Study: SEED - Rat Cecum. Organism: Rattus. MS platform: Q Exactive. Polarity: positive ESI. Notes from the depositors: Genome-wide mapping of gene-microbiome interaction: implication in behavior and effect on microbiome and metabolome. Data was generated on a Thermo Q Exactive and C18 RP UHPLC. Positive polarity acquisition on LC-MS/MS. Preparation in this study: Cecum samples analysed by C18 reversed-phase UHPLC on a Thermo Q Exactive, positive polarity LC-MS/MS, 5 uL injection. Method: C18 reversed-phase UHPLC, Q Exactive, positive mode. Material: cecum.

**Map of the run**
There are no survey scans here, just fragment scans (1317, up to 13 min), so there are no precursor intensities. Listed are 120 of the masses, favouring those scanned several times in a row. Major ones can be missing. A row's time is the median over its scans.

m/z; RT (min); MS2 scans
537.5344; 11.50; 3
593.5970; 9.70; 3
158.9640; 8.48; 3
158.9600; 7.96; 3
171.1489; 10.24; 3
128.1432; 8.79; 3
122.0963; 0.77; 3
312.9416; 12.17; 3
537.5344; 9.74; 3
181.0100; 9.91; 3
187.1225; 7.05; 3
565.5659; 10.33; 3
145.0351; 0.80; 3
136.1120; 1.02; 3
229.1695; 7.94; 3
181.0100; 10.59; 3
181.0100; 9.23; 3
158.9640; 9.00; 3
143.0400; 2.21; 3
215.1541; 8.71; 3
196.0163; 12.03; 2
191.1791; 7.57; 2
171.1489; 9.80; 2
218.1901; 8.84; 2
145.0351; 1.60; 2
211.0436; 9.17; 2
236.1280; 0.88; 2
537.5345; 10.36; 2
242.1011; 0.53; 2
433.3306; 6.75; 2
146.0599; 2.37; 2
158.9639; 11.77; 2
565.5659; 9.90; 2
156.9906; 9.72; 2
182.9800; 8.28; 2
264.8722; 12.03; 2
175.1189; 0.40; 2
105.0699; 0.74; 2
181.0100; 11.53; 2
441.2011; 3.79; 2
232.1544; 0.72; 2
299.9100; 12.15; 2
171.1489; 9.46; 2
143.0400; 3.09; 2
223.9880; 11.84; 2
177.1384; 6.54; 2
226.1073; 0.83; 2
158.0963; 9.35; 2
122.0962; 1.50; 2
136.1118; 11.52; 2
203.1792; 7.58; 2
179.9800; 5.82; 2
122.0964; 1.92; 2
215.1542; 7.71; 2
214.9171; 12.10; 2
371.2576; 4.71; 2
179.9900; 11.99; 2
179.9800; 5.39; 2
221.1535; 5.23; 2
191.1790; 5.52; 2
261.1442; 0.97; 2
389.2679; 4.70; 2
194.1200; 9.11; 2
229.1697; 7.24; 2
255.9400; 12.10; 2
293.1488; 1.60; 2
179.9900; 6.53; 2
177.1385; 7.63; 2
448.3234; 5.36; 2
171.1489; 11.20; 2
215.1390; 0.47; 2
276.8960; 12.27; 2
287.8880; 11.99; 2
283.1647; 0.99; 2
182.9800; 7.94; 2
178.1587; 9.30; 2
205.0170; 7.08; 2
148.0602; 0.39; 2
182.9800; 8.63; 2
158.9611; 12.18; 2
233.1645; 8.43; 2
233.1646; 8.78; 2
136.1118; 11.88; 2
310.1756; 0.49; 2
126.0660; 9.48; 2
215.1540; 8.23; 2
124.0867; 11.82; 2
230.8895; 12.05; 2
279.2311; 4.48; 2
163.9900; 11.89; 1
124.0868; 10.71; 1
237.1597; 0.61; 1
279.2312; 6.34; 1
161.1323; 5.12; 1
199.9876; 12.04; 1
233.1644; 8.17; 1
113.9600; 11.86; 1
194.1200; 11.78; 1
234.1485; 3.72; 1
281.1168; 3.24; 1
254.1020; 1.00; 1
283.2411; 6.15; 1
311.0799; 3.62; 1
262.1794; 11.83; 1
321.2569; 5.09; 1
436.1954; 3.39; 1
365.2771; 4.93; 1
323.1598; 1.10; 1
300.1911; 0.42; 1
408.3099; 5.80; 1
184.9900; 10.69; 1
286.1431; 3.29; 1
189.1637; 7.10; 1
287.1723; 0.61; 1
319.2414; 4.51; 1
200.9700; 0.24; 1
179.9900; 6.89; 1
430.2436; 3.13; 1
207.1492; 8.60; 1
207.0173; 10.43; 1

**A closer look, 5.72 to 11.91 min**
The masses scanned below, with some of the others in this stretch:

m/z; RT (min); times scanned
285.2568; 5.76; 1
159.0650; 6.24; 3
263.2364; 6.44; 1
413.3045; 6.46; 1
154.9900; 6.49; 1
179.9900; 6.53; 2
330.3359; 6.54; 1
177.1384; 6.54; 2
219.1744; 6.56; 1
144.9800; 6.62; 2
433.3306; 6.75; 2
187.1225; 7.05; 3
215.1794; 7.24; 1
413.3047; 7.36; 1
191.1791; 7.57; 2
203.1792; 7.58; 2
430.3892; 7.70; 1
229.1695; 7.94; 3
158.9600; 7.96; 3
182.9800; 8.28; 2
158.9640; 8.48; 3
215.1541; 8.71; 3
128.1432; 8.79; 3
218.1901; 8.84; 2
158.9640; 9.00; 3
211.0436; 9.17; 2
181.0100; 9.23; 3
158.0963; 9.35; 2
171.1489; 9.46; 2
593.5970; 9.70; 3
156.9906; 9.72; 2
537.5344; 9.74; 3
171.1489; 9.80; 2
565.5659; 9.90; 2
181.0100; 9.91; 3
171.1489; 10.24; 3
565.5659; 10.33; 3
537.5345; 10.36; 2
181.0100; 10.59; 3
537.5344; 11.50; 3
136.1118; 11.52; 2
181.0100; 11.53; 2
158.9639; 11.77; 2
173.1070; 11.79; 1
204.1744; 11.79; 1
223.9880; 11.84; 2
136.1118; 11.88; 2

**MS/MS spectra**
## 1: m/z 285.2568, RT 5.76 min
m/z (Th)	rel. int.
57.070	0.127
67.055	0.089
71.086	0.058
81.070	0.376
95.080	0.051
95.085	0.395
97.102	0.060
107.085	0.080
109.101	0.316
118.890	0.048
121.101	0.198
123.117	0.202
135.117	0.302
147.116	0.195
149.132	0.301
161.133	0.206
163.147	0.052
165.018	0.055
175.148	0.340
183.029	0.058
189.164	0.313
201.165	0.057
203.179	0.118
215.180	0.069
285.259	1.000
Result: Formula candidates: C21H33+ 0.85. If C21H33+: fragment formulas: 215.180 C16H23+, 203.179 C15H23+, 189.164 C14H21+, 175.148 C13H19+, 163.147 C12H19+, 161.133 C12H17+, 149.132 C11H17+, 147.116 C11H15+, 135.117 C10H15+, 123.117 C9H15+, 121.101 C9H13+, 109.101 C8H13+, 107.085 C8H11+, 97.102 C7H13+, 95.085 C7H11+, 81.070 C6H9+, 71.086 C5H11+, 67.055 C5H7+, 57.070 C4H9+. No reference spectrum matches.

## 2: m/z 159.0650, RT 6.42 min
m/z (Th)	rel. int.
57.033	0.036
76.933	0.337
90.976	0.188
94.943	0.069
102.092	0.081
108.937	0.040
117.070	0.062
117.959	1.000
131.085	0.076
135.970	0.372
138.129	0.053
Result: Likely inorganic or metal-containing ion. A better scan would help confirm this.

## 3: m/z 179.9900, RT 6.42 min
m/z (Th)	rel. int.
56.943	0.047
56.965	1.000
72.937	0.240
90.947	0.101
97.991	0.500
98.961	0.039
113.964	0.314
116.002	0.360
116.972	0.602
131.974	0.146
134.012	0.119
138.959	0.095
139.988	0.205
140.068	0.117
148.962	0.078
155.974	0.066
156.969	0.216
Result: Likely inorganic or metal-containing ion.

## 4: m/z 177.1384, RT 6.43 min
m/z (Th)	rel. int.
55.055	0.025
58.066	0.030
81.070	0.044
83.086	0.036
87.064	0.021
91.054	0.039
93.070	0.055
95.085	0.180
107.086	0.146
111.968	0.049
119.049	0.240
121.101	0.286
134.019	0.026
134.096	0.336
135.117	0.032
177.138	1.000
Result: Ion C11H17N2+, likely [M+H]+ of C11H16N2; structure open.
Assigned peaks: m/z 55.055 C4H7+; m/z 58.066 C3H8N+; m/z 81.070 C6H9+ (C5H8N2 lost); m/z 83.086 C6H11+ (C5H6N2 lost); m/z 91.054 C7H7+ (C4H10N2 lost); m/z 93.070 C7H9+ (C4H8N2 lost); m/z 95.085 C7H11+ (C4H6N2 lost); m/z 107.086 C8H11+ (C3H6N2 lost); m/z 121.101 C9H13+ (C2H4N2 lost); m/z 134.096 C9H12N+ (C2H5N lost); m/z 135.117 C10H15+ (CH2N2 lost); m/z 177.138 C11H17N2+ precursor
Possible structures for C11H16N2 [M+H]+ (probability): 10% 1-(3-Methylphenyl)piperazine, Cc1cccc(N2CCNCC2)c1; 6% 1-(4-methylphenyl)piperazine, Cc1ccc(N2CCNCC2)cc1; 4% Ortho-Methylphenylpiperazine, Cc1ccccc1N1CCNCC1; 80% something else

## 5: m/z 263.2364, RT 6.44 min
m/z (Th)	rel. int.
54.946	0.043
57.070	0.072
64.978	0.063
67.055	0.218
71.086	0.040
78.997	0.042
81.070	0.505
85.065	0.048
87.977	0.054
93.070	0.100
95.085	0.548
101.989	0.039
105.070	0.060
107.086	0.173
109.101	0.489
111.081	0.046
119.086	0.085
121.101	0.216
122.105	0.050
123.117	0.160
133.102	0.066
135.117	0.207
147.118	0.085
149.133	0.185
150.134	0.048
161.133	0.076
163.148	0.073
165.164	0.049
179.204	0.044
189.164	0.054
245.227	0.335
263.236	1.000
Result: Composition C18H31O+; not identified further. Likely class: Fatty Acyls.
Assigned peaks: m/z 57.070 C4H9+; m/z 67.055 C5H7+; m/z 71.086 C5H11+; m/z 81.070 C6H9+; m/z 85.065 C5H9O+; m/z 93.070 C7H9+; m/z 95.085 C7H11+; m/z 105.070 C8H9+; m/z 107.086 C8H11+; m/z 109.101 C8H13+; m/z 119.086 C9H11+; m/z 121.101 C9H13+; m/z 123.117 C9H15+; m/z 133.102 C10H13+; m/z 135.117 C10H15+; m/z 149.133 C11H17+; m/z 161.133 C12H17+; m/z 163.148 C12H19+; m/z 165.164 C12H21+ (C6H10O lost); m/z 189.164 C14H21+ (C4H10O lost); m/z 245.227 C18H29+ (H2O lost); m/z 263.236 C18H31O+ precursor

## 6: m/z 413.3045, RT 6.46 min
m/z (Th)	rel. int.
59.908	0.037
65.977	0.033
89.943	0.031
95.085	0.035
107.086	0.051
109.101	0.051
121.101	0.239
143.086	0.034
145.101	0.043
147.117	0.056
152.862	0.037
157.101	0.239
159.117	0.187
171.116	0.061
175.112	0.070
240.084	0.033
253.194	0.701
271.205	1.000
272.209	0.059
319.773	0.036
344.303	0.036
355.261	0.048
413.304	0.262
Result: Composition C27H41O3+; not identified further. A better scan would help confirm this.
Assigned peaks: m/z 107.086 C8H11+; m/z 109.101 C8H13+; m/z 121.101 C9H13+; m/z 145.101 C11H13+; m/z 147.117 C11H15+; m/z 157.101 C12H13+; m/z 159.117 C12H15+; m/z 171.116 C13H15+; m/z 175.112 C12H15O+; m/z 253.194 C19H25+; m/z 271.205 C19H27O+; m/z 355.261 C24H35O2+ (C3H6O lost); m/z 413.304 C27H41O3+ precursor
Possible structures for C27H40O3 [M+H]+ (probability): 19% C=C1CCC2(OC1)OC1CC3C4CC=C5CCCC(O)C5(C)C4CCC3(C)C1C2C; 15% Episceptrumgenin, C=C1CCC2(OC1)OC1CC3C4CC=C5CC(O)CCC5(C)C4CCC3(C)C1C2C; 66% something else

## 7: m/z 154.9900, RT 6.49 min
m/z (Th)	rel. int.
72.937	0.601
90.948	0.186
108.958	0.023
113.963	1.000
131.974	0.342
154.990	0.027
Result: Likely inorganic or metal-containing ion.

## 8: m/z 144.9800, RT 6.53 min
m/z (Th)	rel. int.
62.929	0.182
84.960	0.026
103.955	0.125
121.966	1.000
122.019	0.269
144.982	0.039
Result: Likely inorganic or metal-containing ion.

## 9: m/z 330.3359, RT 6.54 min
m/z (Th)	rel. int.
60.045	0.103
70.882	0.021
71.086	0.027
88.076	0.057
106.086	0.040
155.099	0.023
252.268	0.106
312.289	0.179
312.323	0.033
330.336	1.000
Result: Composition C20H44NO2+; not identified further. A better scan would help confirm this.
Assigned peaks: m/z 60.045 C2H6NO+; m/z 71.086 C5H11+; m/z 88.076 C4H10NO+; m/z 106.086 C4H12NO2+; m/z 252.268 C17H34N+; m/z 330.336 C20H44NO2+ precursor
Possible structures for C20H43NO2 [M+H]+ (probability): 24% 2-[hexadecyl(2-hydroxyethyl)amino]ethanol, CCCCCCCCCCCCCCCCN(CCO)CCO; 76% something else

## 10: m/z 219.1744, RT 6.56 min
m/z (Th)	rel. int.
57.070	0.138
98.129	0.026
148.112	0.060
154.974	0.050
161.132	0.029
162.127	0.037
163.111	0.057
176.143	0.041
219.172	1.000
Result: Losses from the precursor: C4H8 to 163.111. Low-mass fragments fit 163.111 C11H15O+, 162.127 C11H16N+, 161.132 C12H17+, 148.112 C10H14N+, 57.070 C4H9+. No formula scored well. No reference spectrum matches.

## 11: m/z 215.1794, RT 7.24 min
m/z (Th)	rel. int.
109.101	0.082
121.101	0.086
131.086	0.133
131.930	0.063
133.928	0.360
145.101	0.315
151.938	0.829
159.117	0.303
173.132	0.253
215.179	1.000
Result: Composition C16H23+; not identified further.

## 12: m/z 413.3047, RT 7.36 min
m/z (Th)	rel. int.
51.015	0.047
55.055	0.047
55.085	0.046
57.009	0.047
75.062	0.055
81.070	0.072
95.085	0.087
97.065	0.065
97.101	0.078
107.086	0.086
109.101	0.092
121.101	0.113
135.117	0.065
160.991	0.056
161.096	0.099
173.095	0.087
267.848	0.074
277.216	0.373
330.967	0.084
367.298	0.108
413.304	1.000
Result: Ion C27H41O3+, likely [M+H]+ of C27H40O3; structure open.
Assigned peaks: m/z 55.055 C4H7+; m/z 81.070 C6H9+; m/z 95.085 C7H11+; m/z 97.065 C6H9O+; m/z 97.101 C7H13+; m/z 107.086 C8H11+; m/z 109.101 C8H13+; m/z 121.101 C9H13+; m/z 135.117 C10H15+; m/z 161.096 C11H13O+; m/z 277.216 C18H29O2+; m/z 367.298 C26H39O+ (CH2O2 lost); m/z 413.304 C27H41O3+ precursor
Possible structures (probability): 29% CC(CCC1OC1(C)C)C1CCC2C3C4OC4C4=CC(=O)CCC4(C)C3CCC12C as [M+H]+; 14% CC(CCC1OC1(C)C)C1CCC2C3C4OC4=C4CC(=O)CCC4(C)C3CCC12C as [M+H]+; 13% CC(CCCC(C)(C)O)C1CCC2C3C=CC4=CC(=O)C5OC5C4(C)C3CCC12C as [M+H]+; 3% C=C(C)C(CCC(C)C1CCC2C3CC(O)C4=CC(=O)CCC4(C)C3CCC12C)OO as [M+H-H2O]+; 41% something else

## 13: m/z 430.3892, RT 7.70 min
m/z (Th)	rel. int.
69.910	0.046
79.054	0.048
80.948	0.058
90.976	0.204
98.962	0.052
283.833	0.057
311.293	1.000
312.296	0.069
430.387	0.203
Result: Tentatively bis(2-hydroxyethyl)-methyl-(2-octadecanoyloxyethyl)azanium, CCCCCCCCCCCCCCCCCC(=O)OCC[N+](C)(CCO)CCO or a related isomer (C25H52NO4, [M]+).
Assigned peaks: m/z 79.054 C6H7+; m/z 311.293 C20H39O2+; m/z 430.387 C25H52NO4+ precursor

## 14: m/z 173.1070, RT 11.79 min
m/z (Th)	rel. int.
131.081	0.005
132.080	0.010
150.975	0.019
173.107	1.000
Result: Tentative composition C11H13N2+.

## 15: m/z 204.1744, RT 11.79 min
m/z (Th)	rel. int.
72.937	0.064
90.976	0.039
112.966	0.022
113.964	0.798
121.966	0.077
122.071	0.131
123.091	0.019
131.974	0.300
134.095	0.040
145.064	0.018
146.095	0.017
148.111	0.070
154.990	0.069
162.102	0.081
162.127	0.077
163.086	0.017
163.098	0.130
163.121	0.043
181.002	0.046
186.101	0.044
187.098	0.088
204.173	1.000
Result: Tentative composition C14H22N+. A better scan would help confirm this.

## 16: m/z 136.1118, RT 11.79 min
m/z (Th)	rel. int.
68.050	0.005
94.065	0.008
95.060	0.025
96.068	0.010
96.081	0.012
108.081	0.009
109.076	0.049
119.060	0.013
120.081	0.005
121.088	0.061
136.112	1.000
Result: Composition C9H14N+; not identified further.

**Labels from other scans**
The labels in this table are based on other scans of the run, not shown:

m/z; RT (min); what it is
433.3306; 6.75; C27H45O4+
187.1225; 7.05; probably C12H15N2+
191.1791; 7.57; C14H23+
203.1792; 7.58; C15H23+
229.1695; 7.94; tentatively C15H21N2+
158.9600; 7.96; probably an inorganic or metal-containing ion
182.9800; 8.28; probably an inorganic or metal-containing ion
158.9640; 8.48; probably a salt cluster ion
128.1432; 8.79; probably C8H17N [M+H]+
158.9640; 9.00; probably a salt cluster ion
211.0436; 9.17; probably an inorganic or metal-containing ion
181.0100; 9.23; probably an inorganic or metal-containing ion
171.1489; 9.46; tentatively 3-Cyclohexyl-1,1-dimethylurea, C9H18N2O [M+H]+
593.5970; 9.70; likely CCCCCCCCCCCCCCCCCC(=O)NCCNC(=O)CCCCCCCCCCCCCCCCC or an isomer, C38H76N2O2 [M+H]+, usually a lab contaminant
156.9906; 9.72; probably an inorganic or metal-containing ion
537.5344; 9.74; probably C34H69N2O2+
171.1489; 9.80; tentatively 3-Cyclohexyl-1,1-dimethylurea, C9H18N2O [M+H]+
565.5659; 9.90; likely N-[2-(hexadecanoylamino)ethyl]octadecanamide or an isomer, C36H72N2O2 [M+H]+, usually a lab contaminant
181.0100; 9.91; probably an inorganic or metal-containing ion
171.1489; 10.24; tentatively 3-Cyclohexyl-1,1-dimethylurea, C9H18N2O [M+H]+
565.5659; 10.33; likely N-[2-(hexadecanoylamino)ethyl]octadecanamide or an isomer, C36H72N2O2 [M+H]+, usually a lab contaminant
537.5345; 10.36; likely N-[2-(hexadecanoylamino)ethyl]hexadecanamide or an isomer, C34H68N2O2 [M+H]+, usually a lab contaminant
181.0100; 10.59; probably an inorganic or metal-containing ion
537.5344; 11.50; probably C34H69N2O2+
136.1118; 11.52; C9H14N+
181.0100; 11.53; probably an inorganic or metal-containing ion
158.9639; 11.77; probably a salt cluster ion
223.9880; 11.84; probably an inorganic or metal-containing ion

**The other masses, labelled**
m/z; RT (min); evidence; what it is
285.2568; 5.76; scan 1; unknown
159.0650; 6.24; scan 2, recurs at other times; probably an inorganic or metal-containing ion (perhaps background, or a peak's tail)
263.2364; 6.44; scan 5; C18H31O+
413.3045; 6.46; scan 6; probably C27H41O3+
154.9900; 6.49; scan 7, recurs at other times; probably an inorganic or metal-containing ion (perhaps background, or a peak's tail)
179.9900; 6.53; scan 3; probably an inorganic or metal-containing ion
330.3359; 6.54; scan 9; probably C20H44NO2+
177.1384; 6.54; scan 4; probably C11H16N2 [M+H]+
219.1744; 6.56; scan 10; unknown
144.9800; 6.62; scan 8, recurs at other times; probably an inorganic or metal-containing ion (perhaps background, or a peak's tail)
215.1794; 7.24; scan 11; probably C16H23+
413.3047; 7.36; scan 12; probably C27H40O3 [M+H]+
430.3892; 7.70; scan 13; tentatively bis(2-hydroxyethyl)-methyl-(2-octadecanoyloxyethyl)azanium or an isomer, C25H52NO4 [M]+, usually a lab contaminant
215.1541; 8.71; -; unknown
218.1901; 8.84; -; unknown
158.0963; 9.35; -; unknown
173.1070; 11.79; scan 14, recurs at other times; tentatively C11H13N2+ (perhaps background, or a peak's tail)
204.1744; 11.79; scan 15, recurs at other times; tentatively C14H22N+ (perhaps background, or a peak's tail)
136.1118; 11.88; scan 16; probably C9H14N+